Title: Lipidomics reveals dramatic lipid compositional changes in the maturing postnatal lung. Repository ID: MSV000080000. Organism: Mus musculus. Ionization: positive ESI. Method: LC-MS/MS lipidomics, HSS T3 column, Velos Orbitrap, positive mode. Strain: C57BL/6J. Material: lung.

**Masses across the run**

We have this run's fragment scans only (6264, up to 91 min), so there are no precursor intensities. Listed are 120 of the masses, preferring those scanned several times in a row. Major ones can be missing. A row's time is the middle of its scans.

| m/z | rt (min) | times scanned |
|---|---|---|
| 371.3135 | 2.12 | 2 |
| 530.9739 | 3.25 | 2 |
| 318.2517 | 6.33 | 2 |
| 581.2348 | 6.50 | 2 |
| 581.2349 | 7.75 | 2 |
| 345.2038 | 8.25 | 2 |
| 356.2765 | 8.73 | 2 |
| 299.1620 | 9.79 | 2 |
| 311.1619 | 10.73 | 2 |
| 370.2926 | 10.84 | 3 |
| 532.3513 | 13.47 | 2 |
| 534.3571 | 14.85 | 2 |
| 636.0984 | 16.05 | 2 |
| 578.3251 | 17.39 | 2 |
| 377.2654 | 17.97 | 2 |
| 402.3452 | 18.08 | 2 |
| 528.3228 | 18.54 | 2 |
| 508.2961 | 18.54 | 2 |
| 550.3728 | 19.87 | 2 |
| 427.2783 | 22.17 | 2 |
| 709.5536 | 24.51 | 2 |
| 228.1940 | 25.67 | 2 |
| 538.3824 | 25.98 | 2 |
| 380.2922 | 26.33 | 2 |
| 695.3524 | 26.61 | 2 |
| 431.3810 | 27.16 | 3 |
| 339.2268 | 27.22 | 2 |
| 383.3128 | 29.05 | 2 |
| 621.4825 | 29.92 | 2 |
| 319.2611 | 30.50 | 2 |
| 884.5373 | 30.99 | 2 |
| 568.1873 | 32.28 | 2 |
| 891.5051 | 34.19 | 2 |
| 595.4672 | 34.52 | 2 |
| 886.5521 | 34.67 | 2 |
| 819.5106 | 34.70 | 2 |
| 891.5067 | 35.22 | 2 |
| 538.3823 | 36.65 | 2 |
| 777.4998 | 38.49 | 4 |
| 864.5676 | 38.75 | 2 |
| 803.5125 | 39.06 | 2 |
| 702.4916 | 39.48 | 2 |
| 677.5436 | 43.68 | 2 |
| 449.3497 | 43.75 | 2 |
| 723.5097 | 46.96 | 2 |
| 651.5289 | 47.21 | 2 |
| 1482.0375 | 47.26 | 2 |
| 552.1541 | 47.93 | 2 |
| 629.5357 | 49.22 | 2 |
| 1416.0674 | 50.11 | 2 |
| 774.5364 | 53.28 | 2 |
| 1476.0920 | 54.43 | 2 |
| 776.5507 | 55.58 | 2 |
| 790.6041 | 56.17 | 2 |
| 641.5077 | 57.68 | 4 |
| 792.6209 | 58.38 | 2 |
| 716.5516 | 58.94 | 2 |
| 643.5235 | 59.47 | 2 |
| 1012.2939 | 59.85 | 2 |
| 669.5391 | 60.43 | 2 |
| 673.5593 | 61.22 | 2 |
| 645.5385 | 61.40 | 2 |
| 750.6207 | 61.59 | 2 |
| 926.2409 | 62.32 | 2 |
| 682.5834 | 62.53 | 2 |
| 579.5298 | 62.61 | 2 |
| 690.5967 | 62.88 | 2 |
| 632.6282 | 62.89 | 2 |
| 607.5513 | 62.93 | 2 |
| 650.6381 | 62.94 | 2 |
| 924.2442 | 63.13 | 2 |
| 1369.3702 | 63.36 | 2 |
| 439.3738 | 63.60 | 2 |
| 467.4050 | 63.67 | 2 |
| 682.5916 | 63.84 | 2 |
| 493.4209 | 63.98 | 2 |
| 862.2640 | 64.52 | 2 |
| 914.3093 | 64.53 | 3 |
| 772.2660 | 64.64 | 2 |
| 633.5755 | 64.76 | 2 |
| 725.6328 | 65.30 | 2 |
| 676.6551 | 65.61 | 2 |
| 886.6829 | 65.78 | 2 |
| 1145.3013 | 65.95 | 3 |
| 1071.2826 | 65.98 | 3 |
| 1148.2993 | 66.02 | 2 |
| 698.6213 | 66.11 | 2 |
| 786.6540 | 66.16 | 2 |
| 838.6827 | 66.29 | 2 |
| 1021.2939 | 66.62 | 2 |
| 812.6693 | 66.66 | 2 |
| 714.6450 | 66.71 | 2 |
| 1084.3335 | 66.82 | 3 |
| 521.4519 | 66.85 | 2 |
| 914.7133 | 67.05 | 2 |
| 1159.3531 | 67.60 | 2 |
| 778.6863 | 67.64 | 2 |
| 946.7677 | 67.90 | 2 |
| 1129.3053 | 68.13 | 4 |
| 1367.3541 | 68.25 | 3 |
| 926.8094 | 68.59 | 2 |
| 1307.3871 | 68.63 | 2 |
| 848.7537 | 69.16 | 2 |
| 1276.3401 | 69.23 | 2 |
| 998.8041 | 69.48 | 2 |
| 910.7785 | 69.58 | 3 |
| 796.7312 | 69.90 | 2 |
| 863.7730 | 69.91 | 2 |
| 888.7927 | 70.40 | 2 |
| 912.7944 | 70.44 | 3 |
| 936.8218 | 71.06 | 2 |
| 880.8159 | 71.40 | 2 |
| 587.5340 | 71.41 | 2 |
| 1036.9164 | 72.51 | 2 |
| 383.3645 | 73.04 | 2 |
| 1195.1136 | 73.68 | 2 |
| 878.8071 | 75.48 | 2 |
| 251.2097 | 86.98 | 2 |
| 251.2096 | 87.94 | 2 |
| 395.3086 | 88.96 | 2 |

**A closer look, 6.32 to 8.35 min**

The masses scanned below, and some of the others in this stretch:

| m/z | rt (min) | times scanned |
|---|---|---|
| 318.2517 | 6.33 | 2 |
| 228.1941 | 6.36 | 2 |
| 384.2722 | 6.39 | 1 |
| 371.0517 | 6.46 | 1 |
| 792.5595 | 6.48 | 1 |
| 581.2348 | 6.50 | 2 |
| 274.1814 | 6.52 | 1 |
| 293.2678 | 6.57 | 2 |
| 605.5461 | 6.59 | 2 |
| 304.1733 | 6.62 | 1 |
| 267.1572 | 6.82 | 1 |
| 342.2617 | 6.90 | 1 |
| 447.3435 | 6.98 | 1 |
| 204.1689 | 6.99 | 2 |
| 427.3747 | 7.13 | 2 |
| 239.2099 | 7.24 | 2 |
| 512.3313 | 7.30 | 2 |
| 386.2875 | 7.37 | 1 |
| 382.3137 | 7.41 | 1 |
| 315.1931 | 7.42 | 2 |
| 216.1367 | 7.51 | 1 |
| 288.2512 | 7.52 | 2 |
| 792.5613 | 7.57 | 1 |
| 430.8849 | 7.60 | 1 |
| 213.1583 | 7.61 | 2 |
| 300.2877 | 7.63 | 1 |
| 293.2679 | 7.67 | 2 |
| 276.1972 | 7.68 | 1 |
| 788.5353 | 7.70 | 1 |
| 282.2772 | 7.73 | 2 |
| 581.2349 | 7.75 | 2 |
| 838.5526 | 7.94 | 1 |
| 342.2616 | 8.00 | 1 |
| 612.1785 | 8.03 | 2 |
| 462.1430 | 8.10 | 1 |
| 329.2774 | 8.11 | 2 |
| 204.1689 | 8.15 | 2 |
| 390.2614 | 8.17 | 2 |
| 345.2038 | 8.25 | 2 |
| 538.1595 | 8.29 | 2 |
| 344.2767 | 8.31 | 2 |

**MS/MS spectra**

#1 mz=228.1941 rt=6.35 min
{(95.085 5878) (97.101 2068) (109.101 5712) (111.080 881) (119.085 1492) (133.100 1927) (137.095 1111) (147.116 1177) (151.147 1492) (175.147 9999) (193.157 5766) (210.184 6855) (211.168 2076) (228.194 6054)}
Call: Ion formula C13H26NO2+; adduct and structure open. (p = 1.00). Class: Fatty Acyls.
Fragment ions: 95.085 = C7H11+; 97.101 = C7H13+; 109.101 = C8H13+; 111.080 = C7H11O+; 119.085 = C9H11+; 133.100 = C10H13+; 147.116 = C11H15+; 151.147 = C11H19+ (C2H7NO2 lost); 175.147 = C13H19+ (2 H2O + NH3 lost); 193.157 = C13H21O+ (H2O + NH3 lost); 210.184 = C13H24NO+ (H2O lost); 211.168 = C13H23O2+ (NH3 lost); 228.194 = C13H26NO2+ (precursor)

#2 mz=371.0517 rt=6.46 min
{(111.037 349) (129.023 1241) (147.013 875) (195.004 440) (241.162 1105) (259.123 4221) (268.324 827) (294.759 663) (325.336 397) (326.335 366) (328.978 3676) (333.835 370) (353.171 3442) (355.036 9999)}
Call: Likely metal adduct ion. This scan alone may not settle the call. (p = 0.75)

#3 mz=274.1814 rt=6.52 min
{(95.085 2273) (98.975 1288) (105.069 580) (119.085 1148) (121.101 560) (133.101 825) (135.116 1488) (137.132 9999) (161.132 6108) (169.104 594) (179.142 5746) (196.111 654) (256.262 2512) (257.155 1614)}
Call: Ion formula C14H28NO2S+; adduct and structure open. (p = 0.96).
Fragment ions: 95.085 = C7H11+; 105.069 = C8H9+; 119.085 = C9H11+; 121.101 = C9H13+; 133.101 = C10H13+; 135.116 = C10H15+; 137.132 = C10H17+; 161.132 = C12H17+; 169.104 = C10H17S+; 179.142 = C12H19O+; 257.155 = C14H25O2S+ (NH3 lost)

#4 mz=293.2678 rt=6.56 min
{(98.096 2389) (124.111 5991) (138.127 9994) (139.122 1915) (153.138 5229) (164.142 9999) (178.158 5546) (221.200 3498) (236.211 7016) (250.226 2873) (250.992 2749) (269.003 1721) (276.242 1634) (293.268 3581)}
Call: C17H33N4+; most likely C17H32N4 as [M+H]+. No structure assigned. (p = 0.95).
Fragment ions: 98.096 = C6H12N+; 124.111 = C8H14N+; 138.127 = C9H16N+; 139.122 = C8H15N2+; 153.138 = C9H17N2+; 164.142 = C11H18N+; 178.158 = C12H20N+; 221.200 = C14H25N2+ (C3H8N2 lost); 236.211 = C14H26N3+ (C3H7N lost); 250.226 = C15H28N3+ (C2H5N lost); 276.242 = C17H30N3+ (NH3 lost); 293.268 = C17H33N4+ (precursor)

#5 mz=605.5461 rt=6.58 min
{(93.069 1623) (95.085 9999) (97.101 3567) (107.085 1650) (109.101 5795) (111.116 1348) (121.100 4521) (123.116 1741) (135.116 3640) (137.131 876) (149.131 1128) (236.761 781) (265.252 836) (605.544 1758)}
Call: C39H73O4+; most likely C39H74O5 as [M+H-H2O]+. No structure assigned. (p = 0.90). Class: Glycerolipids.
Fragment ions: 93.069 = C7H9+; 95.085 = C7H11+; 97.101 = C7H13+; 107.085 = C8H11+; 109.101 = C8H13+; 111.116 = C8H15+; 121.100 = C9H13+; 123.116 = C9H15+; 135.116 = C10H15+; 137.131 = C10H17+; 149.131 = C11H17+; 265.252 = C18H33O+; 605.544 = C39H73O4+ (precursor)

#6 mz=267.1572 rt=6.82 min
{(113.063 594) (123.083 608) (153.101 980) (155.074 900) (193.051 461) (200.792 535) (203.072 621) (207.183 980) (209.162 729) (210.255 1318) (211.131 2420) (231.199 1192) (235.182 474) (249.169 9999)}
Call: Tentative composition C15H23O4+. This spectrum alone may not be enough to confirm it. Much of the strong signal is not assigned to this ion.

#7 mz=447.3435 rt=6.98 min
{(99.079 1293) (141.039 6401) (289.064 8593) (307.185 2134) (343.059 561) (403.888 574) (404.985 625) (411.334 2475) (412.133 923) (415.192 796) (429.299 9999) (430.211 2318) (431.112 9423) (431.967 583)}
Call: Tentative composition C28H47O4+. Much of the strong signal is not assigned to this ion.

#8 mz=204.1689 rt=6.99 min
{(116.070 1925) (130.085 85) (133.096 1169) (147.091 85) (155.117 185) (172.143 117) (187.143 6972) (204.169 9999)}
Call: Ion formula C9H22N3O2+; adduct and structure open. (p = 0.99).
Fragment ions: 116.070 = C5H10NO2+ (C4H12N2 lost); 133.096 = C5H13N2O2+ (C4H9N lost); 187.143 = C9H19N2O2+ (NH3 lost); 204.169 = C9H22N3O2+ (precursor)
Possible structures for C9H21N3O2 [M+H]+ (probability): methyl N-[3-(4-aminobutylamino)propyl]carbamate, COC(=O)NCCCNCCCCN 0.10; NCCCNCCCCNC(=O)CO (in silico) 0.03; methyl N-[4-(3-aminopropylamino)butyl]carbamate, COC(=O)NCCCCNCCCN (in silico) 0.03; other 0.84

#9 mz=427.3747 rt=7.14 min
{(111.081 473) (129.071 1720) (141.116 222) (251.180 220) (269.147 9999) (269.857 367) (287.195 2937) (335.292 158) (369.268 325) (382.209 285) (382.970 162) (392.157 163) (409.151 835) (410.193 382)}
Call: Ion formula C26H51O4+; adduct and structure open. This scan alone may not settle the call. Much of the strong signal is not assigned to this ion.

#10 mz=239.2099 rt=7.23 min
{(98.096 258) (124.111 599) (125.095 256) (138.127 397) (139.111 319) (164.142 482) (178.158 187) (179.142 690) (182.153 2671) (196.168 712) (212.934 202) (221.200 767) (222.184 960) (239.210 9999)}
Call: C14H27N2O+; most likely C14H26N2O as [M+H]+. No structure assigned. (p = 0.72).
Fragment ions: 98.096 = C6H12N+; 124.111 = C8H14N+; 125.095 = C8H13O+; 138.127 = C9H16N+; 139.111 = C9H15O+; 164.142 = C11H18N+ (C3H9NO lost); 178.158 = C12H20N+ (C2H7NO lost); 179.142 = C12H19O+ (C2H8N2 lost); 182.153 = C11H20NO+ (C3H7N lost); 196.168 = C12H22NO+ (C2H5N lost); 221.200 = C14H25N2+ (H2O lost); 222.184 = C14H24NO+ (NH3 lost); 239.210 = C14H27N2O+ (precursor)

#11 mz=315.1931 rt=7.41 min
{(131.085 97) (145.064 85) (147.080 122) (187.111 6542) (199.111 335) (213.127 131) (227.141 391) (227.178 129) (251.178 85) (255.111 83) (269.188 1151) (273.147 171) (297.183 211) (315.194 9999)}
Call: Neutral formula C20H26O3 ([M+H]+); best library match 1,4a-dimethyl-9-oxo-7-propan-2-yl-3,4,10,10a-tetrahydro-2H-phenanthrene-1-carboxylic acid, SMILES C(C)(C)c1ccc2c(c1)C(=O)CC1C(C)(C(=O)O)CCCC21C.
Fragment ions: 131.085 = C10H11+; 145.064 = C10H9O+; 147.080 = C10H11O+; 187.111 = C13H15O+; 199.111 = C14H15O+; 213.127 = C15H17O+; 227.141 = C16H19O+ (C4H8O2 lost); 227.178 = C17H23+ (C3H4O3 lost); 251.178 = C19H23+ (CH2O2 + H2O lost); 269.188 = C19H25O+ (CH2O2 lost); 273.147 = C17H21O3+ (C3H6 lost); 315.194 = C20H27O3+ (precursor)

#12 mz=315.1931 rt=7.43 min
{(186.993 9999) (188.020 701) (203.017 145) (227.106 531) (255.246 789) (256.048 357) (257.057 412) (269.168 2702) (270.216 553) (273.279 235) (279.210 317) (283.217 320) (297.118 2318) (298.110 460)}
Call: Ion formula C20H27O3+; adduct and structure open. This scan alone may not settle the call. Much of the strong signal is not assigned to this ion.

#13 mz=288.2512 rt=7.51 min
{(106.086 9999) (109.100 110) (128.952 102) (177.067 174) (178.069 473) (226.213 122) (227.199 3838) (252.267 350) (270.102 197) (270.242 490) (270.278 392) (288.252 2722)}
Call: [M+H]+ of C16H33NO3; probably Lauryl diethanolamide, CCCCCCCCCCCC(=O)N(CCO)CCO or a near isomer. (p = 0.83). Class: Fatty Acyls.
Fragment ions: 106.086 = C4H12NO2+; 227.199 = C14H27O2+ (C2H7NO lost); 270.242 = C16H32NO2+ (H2O lost); 288.252 = C16H34NO3+ (precursor)
Possible structures for C16H33NO3 [M+H]+ (probability): Lauryl diethanolamide, CCCCCCCCCCCC(=O)N(CCO)CCO 0.43; other 0.57

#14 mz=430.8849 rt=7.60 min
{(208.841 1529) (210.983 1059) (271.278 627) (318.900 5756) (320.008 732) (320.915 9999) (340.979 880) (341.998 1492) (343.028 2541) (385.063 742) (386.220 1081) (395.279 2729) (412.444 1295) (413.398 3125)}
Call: Likely inorganic or metal-containing ion. This scan alone may not settle the call. (p = 0.78)

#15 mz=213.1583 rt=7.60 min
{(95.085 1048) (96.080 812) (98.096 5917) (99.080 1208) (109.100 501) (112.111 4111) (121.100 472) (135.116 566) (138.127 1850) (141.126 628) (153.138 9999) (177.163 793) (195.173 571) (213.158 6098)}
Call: Ion formula C11H21N2O2+; adduct and structure open. (p = 0.99).
Fragment ions: 95.085 = C7H11+; 96.080 = C6H10N+; 98.096 = C6H12N+; 99.080 = C6H11O+; 109.100 = C8H13+; 112.111 = C7H14N+; 121.100 = C9H13+ (C2H8N2O2 lost); 135.116 = C10H15+ (CH6N2O2 lost); 138.127 = C9H16N+ (C2H5NO2 lost); 141.126 = C9H17O+ (C2H4N2O lost); 153.138 = C9H17N2+ (C2H4O2 lost); 213.158 = C11H21N2O2+ (precursor)

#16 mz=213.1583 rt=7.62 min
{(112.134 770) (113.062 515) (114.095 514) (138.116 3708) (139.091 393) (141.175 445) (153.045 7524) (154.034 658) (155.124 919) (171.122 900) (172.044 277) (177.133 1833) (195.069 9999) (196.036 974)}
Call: Ion formula C11H21N2O2+; adduct and structure open. This scan alone may not settle the call. Much of the strong signal is not assigned to this ion.

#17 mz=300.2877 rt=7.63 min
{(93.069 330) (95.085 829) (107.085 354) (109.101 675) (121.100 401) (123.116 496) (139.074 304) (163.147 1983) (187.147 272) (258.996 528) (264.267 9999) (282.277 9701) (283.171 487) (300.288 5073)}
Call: C18H38NO2+; most likely C18H37NO2 as [M+H]+. No structure assigned. (p = 0.96).
Fragment ions: 95.085 = C7H11+; 109.101 = C8H13+; 121.100 = C9H13+; 123.116 = C9H15+; 163.147 = C12H19+; 264.267 = C18H34N+ (2 H2O lost); 282.277 = C18H36NO+ (H2O lost); 300.288 = C18H38NO2+ (precursor)

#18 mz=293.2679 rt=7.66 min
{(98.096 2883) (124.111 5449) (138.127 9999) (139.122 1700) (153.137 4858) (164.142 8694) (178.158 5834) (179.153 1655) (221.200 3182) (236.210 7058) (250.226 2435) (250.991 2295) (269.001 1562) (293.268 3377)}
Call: C17H33N4+; most likely C17H32N4 as [M+H]+. No structure assigned. (p = 0.95).
Fragment ions: 98.096 = C6H12N+; 124.111 = C8H14N+; 138.127 = C9H16N+; 139.122 = C8H15N2+; 153.137 = C9H17N2+; 164.142 = C11H18N+; 178.158 = C12H20N+; 179.153 = C11H19N2+; 221.200 = C14H25N2+ (C3H8N2 lost); 236.210 = C14H26N3+ (C3H7N lost); 250.226 = C15H28N3+ (C2H5N lost); 293.268 = C17H33N4+ (precursor)

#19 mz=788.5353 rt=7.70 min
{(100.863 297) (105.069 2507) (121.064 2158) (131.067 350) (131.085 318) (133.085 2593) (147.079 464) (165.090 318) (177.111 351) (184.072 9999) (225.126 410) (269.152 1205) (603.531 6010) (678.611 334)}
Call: phosphatidylserine; PS 36:2; C42H78NO10P; [M+H]+.
Fragment ions: 105.069 = C8H9+; 121.064 = C8H9O+; 147.079 = C10H11O+; 225.126 = C16H17O+; 269.152 = C18H21O2+; 603.531 = C39H71O4+

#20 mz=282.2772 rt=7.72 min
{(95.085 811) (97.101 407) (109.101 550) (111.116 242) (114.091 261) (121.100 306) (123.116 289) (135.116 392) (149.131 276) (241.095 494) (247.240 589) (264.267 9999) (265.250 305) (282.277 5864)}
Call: C18H36NO+; most likely C18H35NO as [M+H]+. No structure assigned. (p = 0.70).
Fragment ions: 95.085 = C7H11+; 97.101 = C7H13+; 109.101 = C8H13+; 247.240 = C18H31+ (H2O + NH3 lost); 264.267 = C18H34N+ (H2O lost); 282.277 = C18H36NO+ (precursor)

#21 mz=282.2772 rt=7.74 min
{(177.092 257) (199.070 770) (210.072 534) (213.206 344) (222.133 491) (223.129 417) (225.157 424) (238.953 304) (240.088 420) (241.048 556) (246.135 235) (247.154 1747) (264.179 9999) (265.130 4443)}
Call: Ion formula C18H36NO+; adduct and structure open. This scan alone may not settle the call. Much of the strong signal is not assigned to this ion.

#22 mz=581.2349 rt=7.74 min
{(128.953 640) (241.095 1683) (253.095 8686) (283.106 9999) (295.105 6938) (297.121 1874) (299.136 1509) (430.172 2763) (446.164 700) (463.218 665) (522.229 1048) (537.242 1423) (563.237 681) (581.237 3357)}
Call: C33H33N4O6+; most likely C33H32N4O6 as [M+H]+. No structure assigned. (p = 0.72). Class: Tetrapyrroles and derivatives.
Fragment ions: 241.095 = C14H13N2O2+; 253.095 = C15H13N2O2+; 283.106 = C16H15N2O3+; 295.105 = C17H15N2O3+; 297.121 = C17H17N2O3+; 299.136 = C17H19N2O3+; 430.172 = C25H24N3O4+; 446.164 = C32H20N3+; 581.237 = C33H33N4O6+ (precursor)
Possible structures for C33H32N4O6 [M+H]+ (probability): C#CC1=C(C)C(=O)NC1=Cc1[nH]c(C=C2N=C(C=C3NC(=O)C(C=C)=C3C)C(C)=C2CCC(=O)O)c(CCC(=O)O)c1C (in silico) 0.07; C=CC1=C(C)C(=Cc2[nH]c(C=C3NC(=O)C(C=CC(=O)O)=C3C)c(C)c2C=C)N=C1C=C1NC(=O)C(CCC(=O)O)=C1C (in silico) 0.03; other 0.90

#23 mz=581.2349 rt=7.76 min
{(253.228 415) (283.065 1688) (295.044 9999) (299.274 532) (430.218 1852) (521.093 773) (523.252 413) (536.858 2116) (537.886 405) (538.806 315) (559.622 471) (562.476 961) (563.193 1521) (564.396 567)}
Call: Tentative composition C33H33N4O6+. This scan alone may not settle the call. (p = 0.73).
Fragment ions: 283.065 = C10H11N4O6+

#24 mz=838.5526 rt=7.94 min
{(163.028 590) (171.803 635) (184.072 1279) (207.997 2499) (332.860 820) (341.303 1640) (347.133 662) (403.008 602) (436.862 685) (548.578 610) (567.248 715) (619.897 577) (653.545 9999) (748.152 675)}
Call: Lipid: PS 40:5 (C46H80NO10P, [M+H]+).
Fragment ions: 341.303 = C21H41O3+

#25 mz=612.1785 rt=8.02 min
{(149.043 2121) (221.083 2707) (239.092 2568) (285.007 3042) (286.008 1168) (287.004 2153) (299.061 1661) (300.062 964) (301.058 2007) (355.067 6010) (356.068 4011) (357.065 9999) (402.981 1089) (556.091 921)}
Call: No confident formula. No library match.

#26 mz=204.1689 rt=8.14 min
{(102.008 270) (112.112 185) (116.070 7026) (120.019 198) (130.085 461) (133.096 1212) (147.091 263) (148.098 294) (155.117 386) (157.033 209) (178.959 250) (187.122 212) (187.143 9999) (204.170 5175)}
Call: Ion formula C9H22N3O2+; adduct and structure open. (p = 0.99).
Fragment ions: 116.070 = C5H10NO2+ (C4H12N2 lost); 130.085 = C6H12NO2+ (C3H10N2 lost); 133.096 = C5H13N2O2+ (C4H9N lost); 187.143 = C9H19N2O2+ (NH3 lost); 204.170 = C9H22N3O2+ (precursor)
Possible structures for C9H21N3O2 [M+H]+ (probability): methyl N-[3-(4-aminobutylamino)propyl]carbamate, COC(=O)NCCCNCCCCN 0.10; NCCCNCCCCNC(=O)CO (in silico) 0.03; methyl N-[4-(3-aminopropylamino)butyl]carbamate, COC(=O)NCCCCNCCCN (in silico) 0.03; other 0.84

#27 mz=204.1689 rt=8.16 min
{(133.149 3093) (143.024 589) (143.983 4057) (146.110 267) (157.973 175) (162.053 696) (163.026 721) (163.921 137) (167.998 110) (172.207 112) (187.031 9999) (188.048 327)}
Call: Ion formula C9H22N3O2+; adduct and structure open. This scan alone may not settle the call. Much of the strong signal is not assigned to this ion.

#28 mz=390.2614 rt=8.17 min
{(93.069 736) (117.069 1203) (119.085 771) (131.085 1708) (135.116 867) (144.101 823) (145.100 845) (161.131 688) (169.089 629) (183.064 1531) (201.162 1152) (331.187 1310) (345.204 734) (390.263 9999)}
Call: Mass differences fit C2H7N to 345.204. Tentative formulas, best first: C23H36NO4+, score 0.72. If C23H36NO4+: fragments: 345.204 C21H29O4+, 331.187 C20H27O4+, 201.162 C15H21+, 183.064 C9H11O4+, 161.131 C12H17+, 145.100 C11H13+, 144.101 C7H14NO2+, 135.116 C10H15+, 131.085 C10H11+, 119.085 C9H11+, 117.069 C9H9+, 93.069 C7H9+. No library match.

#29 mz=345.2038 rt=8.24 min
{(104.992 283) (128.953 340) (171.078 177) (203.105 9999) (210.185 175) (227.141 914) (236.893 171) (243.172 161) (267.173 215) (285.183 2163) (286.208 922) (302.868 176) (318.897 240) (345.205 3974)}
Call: C21H29O4+; most likely C21H28O4 as [M+H]+. No structure assigned. (p = 0.97).
Fragment ions: 203.105 = C13H15O2+; 227.141 = C16H19O+; 285.183 = C19H25O2+ (C2H4O2 lost); 345.205 = C21H29O4+ (precursor)
Possible structures for C21H28O4 [M+H]+ (probability): Methyl 15-hydroxy-7-oxodehydroabietate, COC(=O)C1(C)CCCC2(C)c3ccc(C(C)(C)O)cc3C(=O)CC12 0.38; COC(=O)C1(C)CCCC2(C)c3cc(OC)c(C(C)=O)cc3CCC12 0.27; COC(=O)C1(C)CCCC2(C)c3cc(O)c(C(C)C)cc3C(=O)CC12 0.05; other 0.30

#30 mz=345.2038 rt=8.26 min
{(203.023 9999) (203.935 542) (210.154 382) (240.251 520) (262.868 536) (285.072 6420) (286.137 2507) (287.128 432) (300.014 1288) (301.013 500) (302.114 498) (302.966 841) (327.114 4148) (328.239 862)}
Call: Ion formula C21H29O4+; adduct and structure open. This scan alone may not settle the call. Much of the strong signal is not assigned to this ion.

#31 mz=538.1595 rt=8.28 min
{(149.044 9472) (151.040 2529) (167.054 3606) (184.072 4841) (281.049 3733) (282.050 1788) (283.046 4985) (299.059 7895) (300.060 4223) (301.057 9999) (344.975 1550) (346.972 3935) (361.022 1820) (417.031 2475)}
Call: Small ions: 149.044 C5H9O5+. No confident formula. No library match.

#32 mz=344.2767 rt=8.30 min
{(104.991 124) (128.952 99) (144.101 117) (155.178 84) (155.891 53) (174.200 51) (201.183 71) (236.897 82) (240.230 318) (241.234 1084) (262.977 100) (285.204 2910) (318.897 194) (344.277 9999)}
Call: Ion formula C19H38NO4+; adduct and structure open. (p = 0.94).
Fragment ions: 144.101 = C7H14NO2+; 240.230 = C15H30NO+; 285.204 = C16H29O4+ (C3H9N lost); 344.277 = C19H38NO4+ (precursor)

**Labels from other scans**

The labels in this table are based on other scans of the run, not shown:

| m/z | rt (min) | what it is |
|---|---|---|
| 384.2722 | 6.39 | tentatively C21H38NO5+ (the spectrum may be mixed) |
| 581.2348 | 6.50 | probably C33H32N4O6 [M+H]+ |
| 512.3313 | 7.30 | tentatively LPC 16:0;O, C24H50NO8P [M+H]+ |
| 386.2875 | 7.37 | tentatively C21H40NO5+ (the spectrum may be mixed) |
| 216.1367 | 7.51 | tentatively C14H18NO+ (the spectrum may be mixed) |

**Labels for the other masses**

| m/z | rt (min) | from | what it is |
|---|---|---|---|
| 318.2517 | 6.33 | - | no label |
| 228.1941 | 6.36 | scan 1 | C13H26NO2+ |
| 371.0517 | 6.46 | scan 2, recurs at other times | probably a metal adduct ion (perhaps background, or a peak's tail) |
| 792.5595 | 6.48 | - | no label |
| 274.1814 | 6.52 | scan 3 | C14H28NO2S+ |
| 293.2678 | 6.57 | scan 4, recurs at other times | probably C17H32N4 [M+H]+ (perhaps background, or a peak's tail) |
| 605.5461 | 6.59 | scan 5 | probably C39H74O5 [M+H-H2O]+ |
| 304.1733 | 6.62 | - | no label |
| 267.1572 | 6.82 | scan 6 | tentatively C15H23O4+ (the spectrum may be mixed) |
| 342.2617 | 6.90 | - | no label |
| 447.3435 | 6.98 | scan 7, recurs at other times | tentatively C28H47O4+ (the spectrum may be mixed) (perhaps background, or a peak's tail) |
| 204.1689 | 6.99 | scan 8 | C9H22N3O2+ |
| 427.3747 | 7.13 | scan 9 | probably C26H51O4+ (the spectrum may be mixed) |
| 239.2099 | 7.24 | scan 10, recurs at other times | probably C14H26N2O [M+H]+ (perhaps background, or a peak's tail) |
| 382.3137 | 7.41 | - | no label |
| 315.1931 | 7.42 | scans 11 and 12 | putatively 1,4a-dimethyl-9-oxo-7-propan-2-yl-3,4,10,10a-tetrahydro-2H-phenanthrene-1-carboxylic acid, C20H26O3 [M+H]+ |
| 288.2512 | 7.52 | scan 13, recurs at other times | likely Lauryl diethanolamide or an isomer, C16H33NO3 [M+H]+, usually a lab contaminant (perhaps background, or a peak's tail) |
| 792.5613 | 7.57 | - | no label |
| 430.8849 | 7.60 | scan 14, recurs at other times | probably an inorganic or metal-containing ion (perhaps background, or a peak's tail) |
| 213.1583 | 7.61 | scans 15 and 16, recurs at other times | C11H21N2O2+ (perhaps background, or a peak's tail) |
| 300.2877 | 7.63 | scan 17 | probably C18H37NO2 [M+H]+ |
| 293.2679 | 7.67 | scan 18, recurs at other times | probably C17H32N4 [M+H]+ (perhaps background, or a peak's tail) |
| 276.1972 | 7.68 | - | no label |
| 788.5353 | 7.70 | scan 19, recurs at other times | PS 36:2, C42H78NO10P [M+H]+ (perhaps background, or a peak's tail) |
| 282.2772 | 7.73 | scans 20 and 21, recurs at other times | probably C18H35NO [M+H]+ (perhaps background, or a peak's tail) |
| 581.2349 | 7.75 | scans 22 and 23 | probably C33H32N4O6 [M+H]+ |
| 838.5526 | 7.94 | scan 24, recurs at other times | PS 40:5, C46H80NO10P [M+H]+ (perhaps background, or a peak's tail) |
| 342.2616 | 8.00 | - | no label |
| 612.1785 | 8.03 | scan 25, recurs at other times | no label (perhaps background, or a peak's tail) |
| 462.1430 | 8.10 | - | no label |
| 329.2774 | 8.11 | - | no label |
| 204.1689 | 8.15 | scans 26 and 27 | C9H22N3O2+ |
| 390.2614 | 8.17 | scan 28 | no label |
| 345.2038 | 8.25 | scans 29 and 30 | probably C21H28O4 [M+H]+ |
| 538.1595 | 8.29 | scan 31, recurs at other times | no label (perhaps background, or a peak's tail) |
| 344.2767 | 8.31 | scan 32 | C19H38NO4+ |